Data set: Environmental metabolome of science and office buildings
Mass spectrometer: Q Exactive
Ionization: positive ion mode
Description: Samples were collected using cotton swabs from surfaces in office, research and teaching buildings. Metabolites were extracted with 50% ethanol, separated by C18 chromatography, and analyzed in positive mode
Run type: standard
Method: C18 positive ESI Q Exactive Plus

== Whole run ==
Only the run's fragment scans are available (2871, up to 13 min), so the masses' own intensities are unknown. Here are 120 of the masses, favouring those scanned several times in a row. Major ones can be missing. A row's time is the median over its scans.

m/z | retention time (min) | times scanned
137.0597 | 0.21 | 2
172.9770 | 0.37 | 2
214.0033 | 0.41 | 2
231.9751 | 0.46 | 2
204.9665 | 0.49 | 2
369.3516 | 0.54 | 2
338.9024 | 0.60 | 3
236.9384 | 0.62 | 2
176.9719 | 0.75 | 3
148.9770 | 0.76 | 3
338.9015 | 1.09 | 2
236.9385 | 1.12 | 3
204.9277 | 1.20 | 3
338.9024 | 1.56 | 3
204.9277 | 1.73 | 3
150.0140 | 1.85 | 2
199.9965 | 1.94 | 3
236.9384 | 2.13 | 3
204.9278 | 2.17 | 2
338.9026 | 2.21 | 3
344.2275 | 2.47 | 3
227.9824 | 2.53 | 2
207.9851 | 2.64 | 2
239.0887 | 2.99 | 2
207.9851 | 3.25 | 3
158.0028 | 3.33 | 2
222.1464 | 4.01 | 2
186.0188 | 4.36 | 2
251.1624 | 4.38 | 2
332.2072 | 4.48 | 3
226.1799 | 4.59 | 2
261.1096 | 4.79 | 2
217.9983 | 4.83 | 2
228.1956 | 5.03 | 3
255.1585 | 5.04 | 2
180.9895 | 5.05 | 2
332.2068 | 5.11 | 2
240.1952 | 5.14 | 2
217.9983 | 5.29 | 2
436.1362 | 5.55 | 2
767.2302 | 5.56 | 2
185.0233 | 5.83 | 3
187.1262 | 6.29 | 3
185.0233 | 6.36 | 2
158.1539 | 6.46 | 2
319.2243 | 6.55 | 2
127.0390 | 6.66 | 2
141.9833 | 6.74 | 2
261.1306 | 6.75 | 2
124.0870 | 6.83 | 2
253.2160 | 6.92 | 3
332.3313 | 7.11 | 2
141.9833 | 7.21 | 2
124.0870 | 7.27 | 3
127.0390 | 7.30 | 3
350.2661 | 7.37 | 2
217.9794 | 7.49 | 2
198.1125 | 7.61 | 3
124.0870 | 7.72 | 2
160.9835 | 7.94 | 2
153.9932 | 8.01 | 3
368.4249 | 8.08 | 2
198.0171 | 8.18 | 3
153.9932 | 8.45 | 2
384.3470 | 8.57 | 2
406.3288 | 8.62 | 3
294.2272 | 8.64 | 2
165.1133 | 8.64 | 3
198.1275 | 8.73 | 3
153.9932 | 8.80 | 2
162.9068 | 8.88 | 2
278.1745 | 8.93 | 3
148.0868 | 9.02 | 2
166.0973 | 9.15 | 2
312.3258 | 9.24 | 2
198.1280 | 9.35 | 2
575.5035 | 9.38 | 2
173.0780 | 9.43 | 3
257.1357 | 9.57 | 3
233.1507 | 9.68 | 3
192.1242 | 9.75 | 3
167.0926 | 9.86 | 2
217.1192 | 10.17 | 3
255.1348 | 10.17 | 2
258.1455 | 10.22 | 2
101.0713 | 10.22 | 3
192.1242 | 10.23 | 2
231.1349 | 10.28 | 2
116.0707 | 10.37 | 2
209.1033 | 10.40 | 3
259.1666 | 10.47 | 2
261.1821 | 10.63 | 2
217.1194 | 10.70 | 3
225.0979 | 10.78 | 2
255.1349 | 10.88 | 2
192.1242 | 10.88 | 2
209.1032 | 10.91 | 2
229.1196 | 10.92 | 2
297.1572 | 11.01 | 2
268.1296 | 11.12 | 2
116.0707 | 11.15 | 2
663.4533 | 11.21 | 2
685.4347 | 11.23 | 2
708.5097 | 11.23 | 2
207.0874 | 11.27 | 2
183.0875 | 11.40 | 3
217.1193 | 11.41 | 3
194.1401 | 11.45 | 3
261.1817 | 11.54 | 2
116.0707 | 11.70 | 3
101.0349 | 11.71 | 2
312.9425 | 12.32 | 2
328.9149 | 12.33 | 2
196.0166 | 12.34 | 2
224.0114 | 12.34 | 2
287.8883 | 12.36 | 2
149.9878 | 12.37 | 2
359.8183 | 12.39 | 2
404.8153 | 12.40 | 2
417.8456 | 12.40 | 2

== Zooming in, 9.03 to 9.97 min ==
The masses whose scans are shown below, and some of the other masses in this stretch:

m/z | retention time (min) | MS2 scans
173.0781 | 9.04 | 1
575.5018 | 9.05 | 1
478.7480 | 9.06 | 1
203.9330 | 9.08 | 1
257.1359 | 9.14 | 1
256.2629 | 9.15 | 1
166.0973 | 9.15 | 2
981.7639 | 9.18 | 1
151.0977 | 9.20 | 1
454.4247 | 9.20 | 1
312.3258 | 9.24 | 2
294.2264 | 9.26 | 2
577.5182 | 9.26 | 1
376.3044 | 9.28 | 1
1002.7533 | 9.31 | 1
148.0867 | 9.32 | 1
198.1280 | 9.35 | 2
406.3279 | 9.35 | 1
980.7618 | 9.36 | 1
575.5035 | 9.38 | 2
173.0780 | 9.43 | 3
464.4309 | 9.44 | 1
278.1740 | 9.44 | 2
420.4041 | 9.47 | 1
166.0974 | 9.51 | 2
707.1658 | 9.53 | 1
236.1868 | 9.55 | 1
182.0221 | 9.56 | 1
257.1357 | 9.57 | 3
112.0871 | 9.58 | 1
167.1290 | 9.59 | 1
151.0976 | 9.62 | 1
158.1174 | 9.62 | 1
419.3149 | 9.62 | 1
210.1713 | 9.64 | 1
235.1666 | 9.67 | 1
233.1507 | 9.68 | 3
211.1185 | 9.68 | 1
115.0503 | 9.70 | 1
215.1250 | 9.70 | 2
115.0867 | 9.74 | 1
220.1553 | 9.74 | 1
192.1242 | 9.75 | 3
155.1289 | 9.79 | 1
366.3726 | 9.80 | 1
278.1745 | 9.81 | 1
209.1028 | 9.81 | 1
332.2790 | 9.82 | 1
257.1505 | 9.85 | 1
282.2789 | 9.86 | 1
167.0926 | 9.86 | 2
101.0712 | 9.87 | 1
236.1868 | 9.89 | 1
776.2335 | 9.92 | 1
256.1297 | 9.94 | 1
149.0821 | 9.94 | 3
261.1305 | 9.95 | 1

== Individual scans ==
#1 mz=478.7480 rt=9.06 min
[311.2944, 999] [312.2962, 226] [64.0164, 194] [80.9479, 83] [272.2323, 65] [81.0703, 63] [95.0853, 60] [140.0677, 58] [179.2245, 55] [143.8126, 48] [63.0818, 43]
By mass alone: 95.0853 C7H11+, 81.0703 C6H9+.

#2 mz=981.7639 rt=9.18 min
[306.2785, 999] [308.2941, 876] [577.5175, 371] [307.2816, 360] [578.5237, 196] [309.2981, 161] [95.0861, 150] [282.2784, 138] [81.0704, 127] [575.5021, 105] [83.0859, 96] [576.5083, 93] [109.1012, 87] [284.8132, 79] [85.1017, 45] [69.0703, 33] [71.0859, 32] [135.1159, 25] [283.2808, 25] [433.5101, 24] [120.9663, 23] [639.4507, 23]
By mass alone: 109.1012 C8H13+, 95.0861 C7H11+, 83.0859 C6H11+, 81.0704 C6H9+.

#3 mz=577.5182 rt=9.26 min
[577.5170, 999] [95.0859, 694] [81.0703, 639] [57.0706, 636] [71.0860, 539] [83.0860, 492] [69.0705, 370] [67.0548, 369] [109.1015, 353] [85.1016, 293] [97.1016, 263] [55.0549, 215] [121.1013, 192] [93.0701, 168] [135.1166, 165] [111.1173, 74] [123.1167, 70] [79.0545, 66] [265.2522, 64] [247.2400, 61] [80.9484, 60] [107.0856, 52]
Ion formula C37H69O4+; adduct and structure open.
Fragment ions: 577.5170: precursor | 265.2522: C18H33O+ | 135.1166: C10H15+ | 123.1167: C9H15+ | 121.1013: C9H13+ | 111.1173: C8H15+ | 109.1015: C8H13+ | 107.0856: C8H11+ | 97.1016: C7H13+ | 95.0859: C7H11+ | 93.0701: C7H9+ | 85.1016: C6H13+ | 83.0860: C6H11+ | 81.0703: C6H9+ | 79.0545: C6H7+ | 71.0860: C5H11+ | 69.0705: C5H9+ | 67.0548: C5H7+ | 57.0706: C4H9+ | 55.0549: C4H7+

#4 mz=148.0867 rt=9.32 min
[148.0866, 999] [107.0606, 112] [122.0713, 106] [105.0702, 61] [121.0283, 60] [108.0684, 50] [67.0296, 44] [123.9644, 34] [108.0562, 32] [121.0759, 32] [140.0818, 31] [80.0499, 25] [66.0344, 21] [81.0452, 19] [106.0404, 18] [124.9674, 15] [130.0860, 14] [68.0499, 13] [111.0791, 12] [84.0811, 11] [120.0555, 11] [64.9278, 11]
Ion formula C8H10N3+; adduct and structure open.
Fragment ions: 148.0866: precursor | 122.0713: C6H8N3+ loss of C2H2 | 121.0759: C7H9N2+ loss of HCN | 120.0555: C6H6N3+ loss of C2H4 | 108.0684: C6H8N2+• | 108.0562: C5H6N3+ loss of C3H4 | 107.0606: C6H7N2+ loss of C2H3N | 106.0404: C5H4N3+ loss of C3H6 | 81.0452: C4H5N2+ loss of C4H5N | 80.0499: C5H6N+ loss of C3H4N2 | 68.0499: C4H6N+ loss of C4H4N2 | 67.0296: C3H3N2+ loss of C5H7N | 66.0344: C4H4N+ loss of C4H6N2

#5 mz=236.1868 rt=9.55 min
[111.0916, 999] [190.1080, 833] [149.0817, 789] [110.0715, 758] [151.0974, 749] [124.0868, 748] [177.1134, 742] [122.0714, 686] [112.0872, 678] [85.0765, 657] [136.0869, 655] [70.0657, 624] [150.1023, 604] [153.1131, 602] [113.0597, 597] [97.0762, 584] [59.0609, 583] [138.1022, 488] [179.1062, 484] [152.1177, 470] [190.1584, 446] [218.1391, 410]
Precursor loses C3H9N to 177.1134. By mass alone: 153.1131 C7H13N4+, 150.1023 C8H12N3+, 138.1022 C7H12N3+, 136.0869 C7H10N3+, 124.0868 C6H10N3+, 122.0714 C6H8N3+, 112.0872 C5H10N3+, 111.0916 C6H11N2+, 110.0715 C5H8N3+, 97.0762 C5H9N2+, 85.0765 C4H9N2+, 59.0609 C2H7N2+. Commonly read as 110.0715 (histidine immonium), though other structures fit.

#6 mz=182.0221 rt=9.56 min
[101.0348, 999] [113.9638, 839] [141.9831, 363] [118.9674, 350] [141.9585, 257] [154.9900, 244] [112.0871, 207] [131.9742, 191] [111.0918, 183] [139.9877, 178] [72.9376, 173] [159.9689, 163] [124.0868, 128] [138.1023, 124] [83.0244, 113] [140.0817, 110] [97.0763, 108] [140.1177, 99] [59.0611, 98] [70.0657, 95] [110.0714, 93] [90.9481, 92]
By mass alone: 101.0348 C3H5N2O2+, 70.0657 C4H8N+, 59.0611 C2H7N2+.

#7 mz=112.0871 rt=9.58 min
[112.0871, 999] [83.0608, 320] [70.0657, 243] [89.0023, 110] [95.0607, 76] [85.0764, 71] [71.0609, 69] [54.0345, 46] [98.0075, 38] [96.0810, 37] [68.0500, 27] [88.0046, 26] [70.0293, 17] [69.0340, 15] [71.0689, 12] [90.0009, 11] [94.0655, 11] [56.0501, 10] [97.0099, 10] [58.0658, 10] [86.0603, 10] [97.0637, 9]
Likely formula C5H9N3 ([M+H]+, ion C5H10N3+).
Fragment ions: 112.0871: precursor | 95.0607: C5H7N2+ loss of NH3 | 85.0764: C4H9N2+ loss of HCN | 83.0608: C4H7N2+ loss of CH3N | 71.0609: C3H7N2+ loss of C2H3N | 70.0657: C4H8N+ loss of CH2N2 | 68.0500: C4H6N+ loss of CH4N2 | 54.0345: C3H4N+ loss of C2H6N2

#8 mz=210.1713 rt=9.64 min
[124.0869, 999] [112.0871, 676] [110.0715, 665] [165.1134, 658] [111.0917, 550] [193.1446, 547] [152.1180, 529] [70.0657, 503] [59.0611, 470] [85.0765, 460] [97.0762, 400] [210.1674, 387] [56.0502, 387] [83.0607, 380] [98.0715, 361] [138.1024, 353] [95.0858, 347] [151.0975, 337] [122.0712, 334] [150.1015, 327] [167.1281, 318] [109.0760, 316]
Formula only (level 4): C10H19N5, [M+H]+.
Fragment ions: 193.1446: C10H17N4+ loss of NH3 | 165.1134: C8H13N4+ loss of C2H7N | 152.1180: C8H14N3+ loss of C2H6N2 | 151.0975: C7H11N4+ loss of C3H9N | 138.1024: C7H12N3+ loss of C3H8N2 | 124.0869: C6H10N3+ loss of C4H10N2 | 122.0712: C6H8N3+ loss of C4H12N2 | 112.0871: C5H10N3+ loss of C5H10N2 | 111.0917: C6H11N2+ loss of C4H9N3 | 110.0715: C5H8N3+ | 109.0760: C6H9N2+ | 98.0715: C4H8N3+ | 97.0762: C5H9N2+ | 95.0858: C7H11+ | 85.0765: C4H9N2+ | 83.0607: C4H7N2+ | 70.0657: C4H8N+ | 59.0611: C2H7N2+ | 56.0502: C3H6N+

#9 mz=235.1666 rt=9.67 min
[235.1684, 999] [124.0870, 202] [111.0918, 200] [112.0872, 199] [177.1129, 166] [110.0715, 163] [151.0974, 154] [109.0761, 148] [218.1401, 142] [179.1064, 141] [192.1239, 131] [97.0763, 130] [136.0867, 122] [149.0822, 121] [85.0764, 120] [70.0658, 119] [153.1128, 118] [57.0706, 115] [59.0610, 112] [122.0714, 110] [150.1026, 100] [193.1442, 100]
Ion formula C11H19N6+; adduct and structure open. This ion alone may not settle the call.
Fragment ions: 235.1684: precursor | 218.1401: C11H16N5+ loss of NH3 | 193.1442: C10H17N4+ loss of CH2N2 | 192.1239: C9H14N5+ loss of C2H5N | 153.1128: C7H13N4+ loss of C4H6N2 | 151.0974: C7H11N4+ loss of C4H8N2 | 150.1026: C8H12N3+ loss of C3H7N3 | 149.0822: C7H9N4+ loss of C4H10N2 | 136.0867: C7H10N3+ loss of C4H9N3 | 124.0870: C6H10N3+ | 122.0714: C6H8N3+ | 112.0872: C5H10N3+ | 111.0918: C6H11N2+ | 110.0715: C5H8N3+ | 109.0761: C6H9N2+ | 97.0763: C5H9N2+ | 85.0764: C4H9N2+ | 70.0658: C4H8N+ | 59.0610: C2H7N2+ | 57.0706: C4H9+

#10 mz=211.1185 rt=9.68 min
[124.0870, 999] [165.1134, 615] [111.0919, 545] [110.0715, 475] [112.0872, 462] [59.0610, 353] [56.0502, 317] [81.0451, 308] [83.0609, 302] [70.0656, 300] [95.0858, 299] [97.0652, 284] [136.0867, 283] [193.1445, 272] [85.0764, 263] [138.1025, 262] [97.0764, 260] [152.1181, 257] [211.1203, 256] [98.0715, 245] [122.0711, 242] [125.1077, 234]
Best ion formula, uncertain: C9H15N4O2+.
Fragment ions: 211.1203: precursor | 165.1134: C8H13N4+ loss of CH2O2 | 152.1181: C8H14N3+ loss of CHNO2 | 138.1025: C7H12N3+ loss of C2H3NO2 | 136.0867: C7H10N3+ loss of C2H5NO2 | 125.1077: C7H13N2+ loss of C2H2N2O2 | 124.0870: C6H10N3+ loss of C3H5NO2 | 122.0711: C6H8N3+ loss of C3H7NO2 | 112.0872: C5H10N3+ loss of C4H5NO2 | 111.0919: C6H11N2+ | 110.0715: C5H8N3+ | 98.0715: C4H8N3+ | 97.0764: C5H9N2+ | 97.0652: C6H9O+ | 95.0858: C7H11+ | 85.0764: C4H9N2+ | 83.0609: C4H7N2+ | 81.0451: C4H5N2+ | 70.0656: C4H8N+ | 59.0610: C2H7N2+ | 56.0502: C3H6N+

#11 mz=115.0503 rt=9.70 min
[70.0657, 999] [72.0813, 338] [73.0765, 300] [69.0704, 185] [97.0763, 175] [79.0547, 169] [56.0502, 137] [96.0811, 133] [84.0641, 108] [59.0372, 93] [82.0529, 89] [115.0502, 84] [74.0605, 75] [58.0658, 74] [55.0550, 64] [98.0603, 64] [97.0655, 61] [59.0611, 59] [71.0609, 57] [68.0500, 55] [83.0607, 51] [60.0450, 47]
Best ion formula, uncertain: C4H7N2O2+. The call may need more than this one scan.

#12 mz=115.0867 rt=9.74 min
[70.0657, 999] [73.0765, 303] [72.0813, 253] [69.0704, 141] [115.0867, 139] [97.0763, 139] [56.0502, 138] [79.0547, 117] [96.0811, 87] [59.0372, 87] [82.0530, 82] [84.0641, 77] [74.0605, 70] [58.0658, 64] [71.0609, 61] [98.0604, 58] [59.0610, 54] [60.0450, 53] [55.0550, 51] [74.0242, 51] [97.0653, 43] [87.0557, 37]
Likely formula C5H10N2O ([M+H]+, ion C5H11N2O+).
Fragment ions: 115.0867: precursor | 98.0604: C5H8NO+ loss of NH3 | 97.0763: C5H9N2+ loss of H2O | 74.0605: C3H8NO+ loss of C2H3N | 73.0765: C3H9N2+ loss of C2H2O | 72.0813: C4H10N+ loss of HNCO | 71.0609: C3H7N2+ loss of C2H4O | 70.0657: C4H8N+ loss of CH3NO | 60.0450: C2H6NO+ loss of C3H5N | 59.0610: C2H7N2+ loss of C3H4O | 58.0658: C3H8N+ loss of C2H3NO | 56.0502: C3H6N+ loss of C2H5NO | 55.0550: C4H7+ loss of CH4N2O

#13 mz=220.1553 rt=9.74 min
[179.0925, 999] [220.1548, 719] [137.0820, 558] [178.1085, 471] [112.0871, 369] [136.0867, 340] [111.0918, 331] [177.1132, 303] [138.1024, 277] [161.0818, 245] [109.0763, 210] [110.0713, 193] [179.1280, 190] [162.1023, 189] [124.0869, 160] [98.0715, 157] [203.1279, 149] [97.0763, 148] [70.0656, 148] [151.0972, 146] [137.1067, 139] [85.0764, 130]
Best ion formula, uncertain: C11H18N5+.
Fragment ions: 220.1548: precursor | 178.1085: C8H12N5+ loss of C3H6 | 162.1023: C9H12N3+ loss of C2H6N2 | 161.0818: C8H9N4+ loss of C3H9N | 151.0972: C7H11N4+ loss of C4H7N | 138.1024: C7H12N3+ loss of C4H6N2 | 137.1067: C8H13N2+ loss of C3H5N3 | 137.0820: C6H9N4+ loss of C5H9N | 136.0867: C7H10N3+ loss of C4H8N2 | 124.0869: C6H10N3+ loss of C5H8N2 | 112.0871: C5H10N3+ | 111.0918: C6H11N2+ | 110.0713: C5H8N3+ | 109.0763: C6H9N2+ | 98.0715: C4H8N3+ | 97.0763: C5H9N2+ | 85.0764: C4H9N2+ | 70.0656: C4H8N+

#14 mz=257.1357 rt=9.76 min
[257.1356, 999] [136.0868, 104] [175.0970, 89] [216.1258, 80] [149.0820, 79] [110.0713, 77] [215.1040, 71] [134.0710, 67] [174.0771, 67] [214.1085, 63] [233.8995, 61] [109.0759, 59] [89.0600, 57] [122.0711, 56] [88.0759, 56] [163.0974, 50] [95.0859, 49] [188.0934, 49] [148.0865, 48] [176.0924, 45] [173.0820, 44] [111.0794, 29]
Precursor loses C6H10O4 to 111.0794. By mass alone: 148.0865 C8H10N3+, 136.0868 C7H10N3+, 134.0710 C7H8N3+, 122.0711 C6H8N3+, 110.0713 C5H8N3+, 109.0759 C6H9N2+, 95.0859 C7H11+, 89.0600 C4H9O2+, 88.0759 C4H10NO+. Commonly read as 110.0713 (histidine immonium), 89.0600 (polyethylene glycol unit), though other structures fit.

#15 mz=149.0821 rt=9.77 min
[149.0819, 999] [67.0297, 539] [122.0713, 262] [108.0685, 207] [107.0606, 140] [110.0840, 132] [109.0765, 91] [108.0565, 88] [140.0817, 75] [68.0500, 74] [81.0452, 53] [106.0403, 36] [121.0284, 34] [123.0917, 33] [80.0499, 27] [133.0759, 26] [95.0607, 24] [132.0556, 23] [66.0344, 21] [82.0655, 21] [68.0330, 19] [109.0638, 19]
Likely formula C7H8N4 ([M+H]+, ion C7H9N4+).
Fragment ions: 149.0819: precursor | 132.0556: C7H6N3+ loss of NH3 | 122.0713: C6H8N3+ loss of HCN | 109.0765: C6H9N2+ loss of CN2 | 108.0685: C6H8N2+• | 108.0565: C5H6N3+ loss of C2H3N | 107.0606: C6H7N2+ loss of CH2N2 | 106.0403: C5H4N3+ loss of C2H5N | 95.0607: C5H7N2+ loss of C2H2N2 | 81.0452: C4H5N2+ loss of C3H4N2 | 80.0499: C5H6N+ loss of C2H3N3 | 68.0500: C4H6N+ loss of C3H3N3 | 67.0297: C3H3N2+ loss of C4H6N2
Candidates for C7H8N4 [M+H]+, with the chance of each: (4,6-Dimethylpyrimidin-2-yl)cyanamide, Cc1cc(C)nc(NC#N)n1: 9% | (2,6-dimethylpyrimidin-4-yl)cyanamide, Cc1cc(NC#N)nc(C)n1: 9% | 5,7-dimethyl-[1,2,4]triazolo[1,5-a]pyrimidine, Cc1cc(C)n2ncnc2n1: 6% | other: 76%

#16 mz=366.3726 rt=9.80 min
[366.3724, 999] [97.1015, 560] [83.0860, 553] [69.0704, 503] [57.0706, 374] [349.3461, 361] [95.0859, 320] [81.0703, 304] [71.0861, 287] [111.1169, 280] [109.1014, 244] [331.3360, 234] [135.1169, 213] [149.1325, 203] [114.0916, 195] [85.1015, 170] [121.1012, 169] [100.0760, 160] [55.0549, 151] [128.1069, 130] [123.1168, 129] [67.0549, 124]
Likely formula C24H47NO ([M+H]+, ion C24H48NO+). Class: Fatty Acyls.
Fragment ions: 366.3724: precursor | 349.3461: C24H45O+ loss of NH3 | 331.3360: C24H43+ loss of H2O + NH3 | 149.1325: C11H17+ | 135.1169: C10H15+ | 128.1069: C7H14NO+ | 123.1168: C9H15+ | 121.1012: C9H13+ | 114.0916: C6H12NO+ | 111.1169: C8H15+ | 109.1014: C8H13+ | 100.0760: C5H10NO+ | 97.1015: C7H13+ | 95.0859: C7H11+ | 85.1015: C6H13+ | 83.0860: C6H11+ | 81.0703: C6H9+ | 71.0861: C5H11+ | 69.0704: C5H9+ | 67.0549: C5H7+ | 57.0706: C4H9+ | 55.0549: C4H7+

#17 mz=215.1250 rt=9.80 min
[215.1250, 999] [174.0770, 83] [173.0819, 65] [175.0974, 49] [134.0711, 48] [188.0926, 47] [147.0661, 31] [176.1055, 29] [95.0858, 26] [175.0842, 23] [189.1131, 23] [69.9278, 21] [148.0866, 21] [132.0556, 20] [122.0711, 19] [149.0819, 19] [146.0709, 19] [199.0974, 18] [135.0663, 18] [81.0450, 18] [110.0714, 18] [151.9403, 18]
By mass alone: 148.0866 C8H10N3+, 134.0711 C7H8N3+, 122.0711 C6H8N3+, 110.0714 C5H8N3+, 81.0450 C4H5N2+. Commonly read as 110.0714 (histidine immonium), though other structures fit.

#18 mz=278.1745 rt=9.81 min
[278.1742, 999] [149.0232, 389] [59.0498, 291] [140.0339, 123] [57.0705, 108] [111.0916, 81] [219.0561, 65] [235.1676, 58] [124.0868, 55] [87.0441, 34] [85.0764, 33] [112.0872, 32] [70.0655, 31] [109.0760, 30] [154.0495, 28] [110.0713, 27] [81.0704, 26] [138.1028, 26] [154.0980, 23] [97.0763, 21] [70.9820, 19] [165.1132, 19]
Likely formula C16H23NO3 ([M+H]+, ion C16H24NO3+). This scan alone may not settle the call.
Fragment ions: 278.1742: precursor | 154.0495: C7H8NO3+ | 149.0232: C8H5O3+ | 140.0339: C6H6NO3+ | 87.0441: C4H7O2+ | 81.0704: C6H9+ | 70.0655: C4H8N+ | 59.0498: C3H7O+ | 57.0705: C4H9+
Candidates for C16H23NO3 [M+H]+, with the chance of each: Hypocrellutin A, CC1CC(C)C2c3c(ccn(O)c3=O)OC(C)(C1)C2C: 6% | CC1CC(C)C2c3c(ccn(O)c3=O)OC(C)C2(C)C1: 5% | Cordypyridone B, C=CC1(C)CC(C)CC(C)C1c1c(O)ccn(O)c1=O: 3% | other: 86%

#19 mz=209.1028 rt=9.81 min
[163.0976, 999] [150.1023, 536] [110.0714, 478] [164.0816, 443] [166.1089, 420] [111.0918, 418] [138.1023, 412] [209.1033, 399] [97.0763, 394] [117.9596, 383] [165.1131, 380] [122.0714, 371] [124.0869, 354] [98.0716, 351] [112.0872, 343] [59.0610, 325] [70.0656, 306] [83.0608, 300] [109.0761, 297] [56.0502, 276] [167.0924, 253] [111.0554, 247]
Best ion formula, uncertain: C9H13N4O2+.
Fragment ions: 209.1033: precursor | 167.0924: C7H11N4O+ loss of C2H2O | 165.1131: C8H13N4+ loss of CO2 | 164.0816: C8H10N3O+ loss of CH3NO | 163.0976: C8H11N4+ loss of CH2O2 | 150.1023: C8H12N3+ loss of CHNO2 | 138.1023: C7H12N3+ loss of C2HNO2 | 124.0869: C6H10N3+ loss of C3H3NO2 | 122.0714: C6H8N3+ loss of C3H5NO2 | 112.0872: C5H10N3+ loss of C4H3NO2 | 111.0918: C6H11N2+ loss of C3H2N2O2 | 111.0554: C5H7N2O+ loss of C4H6N2O | 110.0714: C5H8N3+ loss of C4H5NO2 | 109.0761: C6H9N2+ | 98.0716: C4H8N3+ | 97.0763: C5H9N2+ | 83.0608: C4H7N2+ | 70.0656: C4H8N+ | 59.0610: C2H7N2+ | 56.0502: C3H6N+

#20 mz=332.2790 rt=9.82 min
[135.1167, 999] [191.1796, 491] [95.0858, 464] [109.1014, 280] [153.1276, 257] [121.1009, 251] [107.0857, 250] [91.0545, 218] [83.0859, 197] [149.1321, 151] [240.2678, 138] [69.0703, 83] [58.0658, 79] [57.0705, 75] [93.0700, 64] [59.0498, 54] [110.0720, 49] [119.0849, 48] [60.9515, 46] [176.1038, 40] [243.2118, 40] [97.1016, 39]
Likely formula C18H34O4 ([M+NH4]+, ion C18H38NO4+).
Fragment ions: 153.1276: C10H17O+ | 149.1321: C11H17+ | 135.1167: C10H15+ | 121.1009: C9H13+ | 119.0849: C9H11+ | 109.1014: C8H13+ | 107.0857: C8H11+ | 95.0858: C7H11+ | 93.0700: C7H9+ | 91.0545: C7H7+ | 83.0859: C6H11+ | 69.0703: C5H9+ | 59.0498: C3H7O+ | 57.0705: C4H9+
Candidates for C18H34O4 [M+NH4]+, with the chance of each: CC(C)CC(C)(C#CC(C)(CC(C)C)OCCO)OCCO: 18% | other: 82%

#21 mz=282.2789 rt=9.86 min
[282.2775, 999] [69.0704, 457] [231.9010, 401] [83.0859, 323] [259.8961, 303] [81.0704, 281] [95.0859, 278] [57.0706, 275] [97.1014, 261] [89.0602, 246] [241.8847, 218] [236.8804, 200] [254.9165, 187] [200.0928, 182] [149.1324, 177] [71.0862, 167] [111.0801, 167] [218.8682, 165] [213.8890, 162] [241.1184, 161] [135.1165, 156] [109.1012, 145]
Ion formula C18H36NO+; adduct and structure open.
Fragment ions: 282.2775: precursor | 149.1324: C11H17+ | 135.1165: C10H15+ | 111.0801: C7H11O+ | 109.1012: C8H13+ | 97.1014: C7H13+ | 95.0859: C7H11+ | 83.0859: C6H11+ | 81.0704: C6H9+ | 71.0862: C5H11+ | 69.0704: C5H9+ | 57.0706: C4H9+

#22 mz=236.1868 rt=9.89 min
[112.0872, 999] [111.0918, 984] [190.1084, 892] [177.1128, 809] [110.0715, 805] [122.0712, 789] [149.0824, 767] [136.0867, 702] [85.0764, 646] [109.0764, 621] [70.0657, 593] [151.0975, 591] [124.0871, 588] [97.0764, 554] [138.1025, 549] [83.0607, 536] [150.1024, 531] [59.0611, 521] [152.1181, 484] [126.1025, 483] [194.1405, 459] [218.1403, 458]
Precursor loses C3H6 to 194.1405, C3H9N to 177.1128. By mass alone: 152.1181 C8H14N3+, 150.1024 C8H12N3+, 149.0824 C7H9N4+, 138.1025 C7H12N3+, 136.0867 C7H10N3+, 126.1025 C6H12N3+, 124.0871 C6H10N3+, 122.0712 C6H8N3+, 112.0872 C5H10N3+, 111.0918 C6H11N2+, 110.0715 C5H8N3+, 109.0764 C6H9N2+, 97.0764 C5H9N2+, 85.0764 C4H9N2+, 83.0607 C4H7N2+, 59.0611 C2H7N2+. Commonly read as 110.0715 (histidine immonium), though other structures fit.

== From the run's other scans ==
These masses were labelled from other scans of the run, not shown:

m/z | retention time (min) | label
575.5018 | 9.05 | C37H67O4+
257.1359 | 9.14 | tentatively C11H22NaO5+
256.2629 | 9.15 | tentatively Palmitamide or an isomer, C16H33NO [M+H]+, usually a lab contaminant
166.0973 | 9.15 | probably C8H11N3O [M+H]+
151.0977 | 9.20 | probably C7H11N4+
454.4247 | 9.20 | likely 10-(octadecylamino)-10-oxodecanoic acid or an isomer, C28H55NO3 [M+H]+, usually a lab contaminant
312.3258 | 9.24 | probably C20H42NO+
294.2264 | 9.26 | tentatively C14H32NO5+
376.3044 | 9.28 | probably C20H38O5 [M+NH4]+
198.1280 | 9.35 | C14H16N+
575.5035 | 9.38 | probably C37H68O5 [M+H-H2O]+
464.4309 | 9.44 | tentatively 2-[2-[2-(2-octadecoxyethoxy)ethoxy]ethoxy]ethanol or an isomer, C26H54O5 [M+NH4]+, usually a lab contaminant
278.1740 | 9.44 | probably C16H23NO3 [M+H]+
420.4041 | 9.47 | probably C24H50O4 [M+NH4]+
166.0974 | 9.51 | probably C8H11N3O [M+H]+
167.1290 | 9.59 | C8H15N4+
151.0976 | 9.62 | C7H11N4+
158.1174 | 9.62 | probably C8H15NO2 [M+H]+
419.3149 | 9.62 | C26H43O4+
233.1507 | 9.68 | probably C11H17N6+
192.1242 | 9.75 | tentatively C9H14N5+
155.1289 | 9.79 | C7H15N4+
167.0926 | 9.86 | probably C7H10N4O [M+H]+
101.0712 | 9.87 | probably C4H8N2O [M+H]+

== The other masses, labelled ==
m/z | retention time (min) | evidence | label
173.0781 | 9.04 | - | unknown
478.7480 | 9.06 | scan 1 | unknown
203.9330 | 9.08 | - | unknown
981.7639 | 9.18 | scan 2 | unknown
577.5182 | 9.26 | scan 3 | C37H69O4+
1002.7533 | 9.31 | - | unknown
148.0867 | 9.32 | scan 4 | C8H10N3+
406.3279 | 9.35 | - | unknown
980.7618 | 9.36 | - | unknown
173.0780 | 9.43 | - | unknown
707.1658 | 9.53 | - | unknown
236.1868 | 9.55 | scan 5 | unknown
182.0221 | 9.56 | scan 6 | unknown
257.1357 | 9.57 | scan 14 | unknown
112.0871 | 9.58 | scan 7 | probably C5H9N3 [M+H]+
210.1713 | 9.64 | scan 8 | probably C10H19N5 [M+H]+
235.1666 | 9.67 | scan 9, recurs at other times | probably C11H19N6+ (perhaps background, or a peak's tail)
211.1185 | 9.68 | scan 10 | tentatively C9H15N4O2+
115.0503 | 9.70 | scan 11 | tentatively C4H7N2O2+
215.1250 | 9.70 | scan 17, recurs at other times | unknown (perhaps background, or a peak's tail)
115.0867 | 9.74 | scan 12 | probably C5H10N2O [M+H]+
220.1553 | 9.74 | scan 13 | tentatively C11H18N5+
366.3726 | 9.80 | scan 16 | probably C24H47NO [M+H]+
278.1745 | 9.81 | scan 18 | probably C16H23NO3 [M+H]+
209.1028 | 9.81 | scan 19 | tentatively C9H13N4O2+
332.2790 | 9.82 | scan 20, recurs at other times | probably C18H34O4 [M+NH4]+ (perhaps background, or a peak's tail)
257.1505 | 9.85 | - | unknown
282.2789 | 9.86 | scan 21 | C18H36NO+
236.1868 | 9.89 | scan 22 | unknown
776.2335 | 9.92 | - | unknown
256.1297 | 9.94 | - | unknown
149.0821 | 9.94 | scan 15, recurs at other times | probably C7H8N4 [M+H]+ (perhaps background, or a peak's tail)
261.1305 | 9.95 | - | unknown